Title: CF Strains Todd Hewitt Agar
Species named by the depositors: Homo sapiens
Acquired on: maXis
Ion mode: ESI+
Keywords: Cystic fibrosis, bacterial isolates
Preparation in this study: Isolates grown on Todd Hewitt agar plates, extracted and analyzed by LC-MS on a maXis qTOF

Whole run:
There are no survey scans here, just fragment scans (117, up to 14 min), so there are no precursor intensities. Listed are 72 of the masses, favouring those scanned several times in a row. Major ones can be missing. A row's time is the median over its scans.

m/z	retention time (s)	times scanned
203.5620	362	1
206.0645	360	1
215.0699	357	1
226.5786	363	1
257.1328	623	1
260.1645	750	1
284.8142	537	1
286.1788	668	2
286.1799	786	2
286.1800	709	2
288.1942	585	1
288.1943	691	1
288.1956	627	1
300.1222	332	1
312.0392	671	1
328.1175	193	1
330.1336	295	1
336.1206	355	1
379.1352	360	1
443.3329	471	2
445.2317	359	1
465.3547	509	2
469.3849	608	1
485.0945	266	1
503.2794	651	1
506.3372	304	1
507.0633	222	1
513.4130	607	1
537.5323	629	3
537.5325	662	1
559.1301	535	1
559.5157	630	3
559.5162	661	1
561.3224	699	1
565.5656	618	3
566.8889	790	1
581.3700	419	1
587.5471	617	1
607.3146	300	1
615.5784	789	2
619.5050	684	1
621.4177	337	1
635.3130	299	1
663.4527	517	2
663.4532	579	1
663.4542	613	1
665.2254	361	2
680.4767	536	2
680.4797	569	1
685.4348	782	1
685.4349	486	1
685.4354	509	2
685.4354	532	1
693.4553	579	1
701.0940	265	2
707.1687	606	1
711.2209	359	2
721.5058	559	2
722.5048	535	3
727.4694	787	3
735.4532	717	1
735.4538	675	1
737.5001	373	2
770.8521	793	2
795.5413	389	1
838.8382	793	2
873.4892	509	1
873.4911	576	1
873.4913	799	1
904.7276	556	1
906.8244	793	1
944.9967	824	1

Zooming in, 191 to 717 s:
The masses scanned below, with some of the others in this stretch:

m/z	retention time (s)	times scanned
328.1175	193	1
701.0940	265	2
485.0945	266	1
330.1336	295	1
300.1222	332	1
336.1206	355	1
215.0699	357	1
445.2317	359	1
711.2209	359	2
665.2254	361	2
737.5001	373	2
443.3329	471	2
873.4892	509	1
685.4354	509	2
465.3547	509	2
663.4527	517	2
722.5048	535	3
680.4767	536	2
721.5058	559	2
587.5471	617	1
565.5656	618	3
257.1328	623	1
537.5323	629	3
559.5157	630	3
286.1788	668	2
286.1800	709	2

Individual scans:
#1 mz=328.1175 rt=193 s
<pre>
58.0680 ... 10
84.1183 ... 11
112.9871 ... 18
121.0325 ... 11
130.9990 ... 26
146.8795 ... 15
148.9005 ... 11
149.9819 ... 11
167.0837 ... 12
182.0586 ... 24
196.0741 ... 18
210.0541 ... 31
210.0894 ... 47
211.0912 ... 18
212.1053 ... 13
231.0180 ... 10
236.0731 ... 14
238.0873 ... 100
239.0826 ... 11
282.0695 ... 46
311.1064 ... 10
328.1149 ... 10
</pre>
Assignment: Ion formula probably C18H18NO5+. (p = 0.57).
Peaks:
328.1149 C18H18NO5+ precursor
238.0873 C15H12NO2+ loss of C3H6O3
212.1053 C14H14NO+
210.0894 C14H12NO+
210.0541 C13H8NO2+
196.0741 C13H10NO+
182.0586 C12H8NO+
167.0837 C13H11+
112.9871 C4HO4+

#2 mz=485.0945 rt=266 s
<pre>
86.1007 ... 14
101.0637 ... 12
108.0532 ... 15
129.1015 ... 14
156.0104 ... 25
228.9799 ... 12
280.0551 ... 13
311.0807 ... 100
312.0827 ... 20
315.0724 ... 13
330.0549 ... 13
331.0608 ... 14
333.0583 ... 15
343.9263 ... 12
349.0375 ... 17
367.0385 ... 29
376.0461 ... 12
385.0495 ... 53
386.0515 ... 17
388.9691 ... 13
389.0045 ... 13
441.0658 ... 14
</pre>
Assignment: Unassigned.

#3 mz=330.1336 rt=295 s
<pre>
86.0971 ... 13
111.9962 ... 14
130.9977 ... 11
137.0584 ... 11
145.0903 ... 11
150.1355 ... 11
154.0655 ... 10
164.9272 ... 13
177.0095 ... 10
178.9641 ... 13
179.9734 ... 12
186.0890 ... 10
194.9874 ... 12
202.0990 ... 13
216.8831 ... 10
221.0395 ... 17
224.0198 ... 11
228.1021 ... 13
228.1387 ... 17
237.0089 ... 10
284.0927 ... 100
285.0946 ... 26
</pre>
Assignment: Ion formula probably C18H20NO5+. (p = 0.57).
Peaks:
284.0927 C16H14NO4+ loss of C2H6O
228.1387 C15H18NO+
228.1021 C14H14NO2+
154.0655 C11H8N+
137.0584 C8H9O2+
130.9977 C4H3O5+
86.0971 C5H12N+

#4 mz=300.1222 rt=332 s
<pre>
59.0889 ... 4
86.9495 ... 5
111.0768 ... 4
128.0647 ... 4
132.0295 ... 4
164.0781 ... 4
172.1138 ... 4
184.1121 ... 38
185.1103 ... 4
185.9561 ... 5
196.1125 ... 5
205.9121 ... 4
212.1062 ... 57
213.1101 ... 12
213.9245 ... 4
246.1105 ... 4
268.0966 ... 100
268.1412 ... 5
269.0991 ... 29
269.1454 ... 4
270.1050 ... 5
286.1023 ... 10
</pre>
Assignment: Likely formula C17H17NO4 ([M+H]+, ion C17H18NO4+). (p = 0.94).
Candidates for C17H17NO4 [M+H]+, with the chance of each:
COC(=O)c1cc2cc3c4c(c2oc1=O)CCCN4CCC3 (in silico): 0.20
not listed: 0.80
Peaks:
268.0966 C16H14NO3+ loss of CH4O
212.1062 C14H14NO+ loss of C3H4O3
196.1125 C14H14N+
184.1121 C13H14N+

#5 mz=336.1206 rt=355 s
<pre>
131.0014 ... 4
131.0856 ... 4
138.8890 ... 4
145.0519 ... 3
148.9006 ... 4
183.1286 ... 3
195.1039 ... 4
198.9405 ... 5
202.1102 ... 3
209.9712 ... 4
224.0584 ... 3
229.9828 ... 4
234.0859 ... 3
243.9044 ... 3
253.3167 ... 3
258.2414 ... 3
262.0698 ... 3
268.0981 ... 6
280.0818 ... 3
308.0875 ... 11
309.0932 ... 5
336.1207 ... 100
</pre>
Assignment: Ion formula C18H19NNaO4+; adduct and structure open. This ion alone may not settle the call.

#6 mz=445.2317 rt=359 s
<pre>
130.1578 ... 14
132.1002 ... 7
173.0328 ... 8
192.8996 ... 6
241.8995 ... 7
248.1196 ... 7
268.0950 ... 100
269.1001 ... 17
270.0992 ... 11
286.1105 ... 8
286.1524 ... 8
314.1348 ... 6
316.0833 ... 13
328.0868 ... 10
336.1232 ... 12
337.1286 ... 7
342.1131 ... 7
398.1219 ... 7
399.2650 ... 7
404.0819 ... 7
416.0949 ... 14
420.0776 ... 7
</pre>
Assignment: Unknown.

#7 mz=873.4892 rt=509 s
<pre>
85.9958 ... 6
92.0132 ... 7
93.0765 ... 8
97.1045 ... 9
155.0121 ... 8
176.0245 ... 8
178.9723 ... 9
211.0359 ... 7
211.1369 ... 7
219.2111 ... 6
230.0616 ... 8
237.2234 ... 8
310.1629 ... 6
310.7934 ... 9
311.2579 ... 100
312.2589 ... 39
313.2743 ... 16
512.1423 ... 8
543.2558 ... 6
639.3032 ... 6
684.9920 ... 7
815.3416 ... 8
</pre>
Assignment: Ion formula probably C41H79O15P2+. (p = 0.57).
Candidates for C41H78O15P2 [M+H]+, with the chance of each:
CCCCCCC=CCCCCCCCC(=O)OCC(O)COP(=O)(O)OCC(O)COP(=O)(O)OCC(O)COC(=O)CCCCCCCC=CCCCCCC: 0.20
CC=CCCCCCCCCCCCCC(=O)OCC(COP(=O)(O)OCC(O)COP(=O)(O)OCC(O)CO)OC(=O)CCCCCCCC=CCCCCCC: 0.08
CCCCCCCCC=CCCCCCC(=O)OCC(O)COP(=O)(O)OCC(O)COP(=O)(O)OCC(O)COC(=O)CCCCCC=CCCCCCCCC: 0.07
CCCC=CCC=CCCCCCCCC(=O)OCC(O)COP(=O)(O)OCC(O)COP(=O)(O)OCC(O)COC(=O)CCCCCCCCCCCCCCC: 0.05
not listed: 0.60
Peaks:
639.3032 C29H53O11P2+
543.2558 C23H44O12P+
313.2743 C19H37O3+
311.2579 C19H35O3+
219.2111 C16H27+
211.0359 C6H12O6P+
178.9723 C4H4O6P+

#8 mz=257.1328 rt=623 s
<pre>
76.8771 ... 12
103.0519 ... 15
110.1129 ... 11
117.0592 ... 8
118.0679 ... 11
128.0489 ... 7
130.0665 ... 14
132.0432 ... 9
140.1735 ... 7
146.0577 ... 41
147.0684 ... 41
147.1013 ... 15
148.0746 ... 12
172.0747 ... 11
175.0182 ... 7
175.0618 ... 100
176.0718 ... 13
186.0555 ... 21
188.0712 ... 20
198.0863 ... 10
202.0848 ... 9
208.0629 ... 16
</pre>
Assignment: Unknown.

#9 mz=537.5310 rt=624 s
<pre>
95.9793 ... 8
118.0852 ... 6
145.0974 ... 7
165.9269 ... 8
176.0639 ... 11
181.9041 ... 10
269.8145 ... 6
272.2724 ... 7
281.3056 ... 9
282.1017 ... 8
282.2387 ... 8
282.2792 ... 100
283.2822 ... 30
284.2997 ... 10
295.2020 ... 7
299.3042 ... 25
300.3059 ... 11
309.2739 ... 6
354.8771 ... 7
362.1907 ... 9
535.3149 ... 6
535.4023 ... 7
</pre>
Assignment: Ion formula probably C34H69N2O2+. A better scan would help confirm this. (p = 0.80).
Candidates for C34H68N2O2 [M+H]+, with the chance of each:
N-[2-(hexadecanoylamino)ethyl]hexadecanamide, CCCCCCCCCCCCCCCC(=O)NCCNC(=O)CCCCCCCCCCCCCCC: 0.21
2-hexyl-N-[2-(2-hexyldecanoylamino)ethyl]decanamide, CCCCCCCCC(CCCCCC)C(=O)NCCNC(=O)C(CCCCCC)CCCCCCCC: 0.03
not listed: 0.76
Peaks:
299.3042 C18H39N2O+
282.2792 C18H36NO+
145.0974 C6H13N2O2+
118.0852 C5H12NO2+

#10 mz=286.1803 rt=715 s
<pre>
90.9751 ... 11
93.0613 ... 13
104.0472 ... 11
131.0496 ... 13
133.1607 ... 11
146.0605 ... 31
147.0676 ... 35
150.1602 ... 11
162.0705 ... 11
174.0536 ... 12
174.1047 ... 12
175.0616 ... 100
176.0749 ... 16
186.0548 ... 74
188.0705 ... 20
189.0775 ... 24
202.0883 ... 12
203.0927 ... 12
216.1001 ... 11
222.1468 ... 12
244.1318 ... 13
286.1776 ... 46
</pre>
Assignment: Likely formula C18H23NO2 ([M+H]+, ion C18H24NO2+). (p = 0.97). Likely class: Quinolines and derivatives.
Candidates for C18H23NO2 [M+H]+, with the chance of each:
1-hydroxy-2-(non-1-en-1-yl)quinolin-4-one, CCCCCCCC=Cc1cc(=O)c2ccccc2n1O: 0.23
CCCCCCC=CCc1[nH]c2ccccc2c(=O)c1O (in silico): 0.08
not listed: 0.69
Peaks:
286.1776 C18H24NO2+ precursor
244.1318 C15H18NO2+ loss of C3H6
222.1468 C13H20NO2+ loss of C5H4
216.1001 C13H14NO2+ loss of C5H10
188.0705 C11H10NO2+ loss of C7H14
186.0548 C11H8NO2+
174.0536 C10H8NO2+
146.0605 C9H8NO+
131.0496 C9H7O+

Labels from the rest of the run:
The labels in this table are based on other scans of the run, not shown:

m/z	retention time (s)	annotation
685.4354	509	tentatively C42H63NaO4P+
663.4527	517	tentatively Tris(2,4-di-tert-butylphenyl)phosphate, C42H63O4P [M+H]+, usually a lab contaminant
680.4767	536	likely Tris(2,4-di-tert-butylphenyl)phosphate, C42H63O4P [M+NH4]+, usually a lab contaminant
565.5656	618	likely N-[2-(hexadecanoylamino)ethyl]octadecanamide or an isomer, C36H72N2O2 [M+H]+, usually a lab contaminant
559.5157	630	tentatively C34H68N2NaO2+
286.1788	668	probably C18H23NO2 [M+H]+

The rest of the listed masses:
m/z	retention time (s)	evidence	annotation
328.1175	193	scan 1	tentatively C18H18NO5+
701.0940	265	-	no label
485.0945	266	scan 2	no label
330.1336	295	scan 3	tentatively C18H20NO5+
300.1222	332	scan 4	probably C17H17NO4 [M+H]+
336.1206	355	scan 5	probably C18H19NNaO4+
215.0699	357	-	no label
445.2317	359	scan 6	no label
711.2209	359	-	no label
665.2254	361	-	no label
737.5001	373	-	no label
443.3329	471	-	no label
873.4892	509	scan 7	tentatively C41H79O15P2+
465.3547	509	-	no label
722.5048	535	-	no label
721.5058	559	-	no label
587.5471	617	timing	probably [M+Na]+ of the molecule that gives 565.5656 (likely N-[2-(hexadecanoylamino)ethyl]octadecanamide or an isomer), usually a lab contaminant
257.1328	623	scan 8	no label
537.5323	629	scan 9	tentatively C34H69N2O2+
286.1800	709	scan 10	probably C18H23NO2 [M+H]+

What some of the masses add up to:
- At 618 s, 2 masses probably come from one molecule, likely N-[2-(hexadecanoylamino)ethyl]octadecanamide or an isomer (C36H72N2O2), usually a lab contaminant: 565.5656 [M+H]+ and 587.5471 [M+Na]+.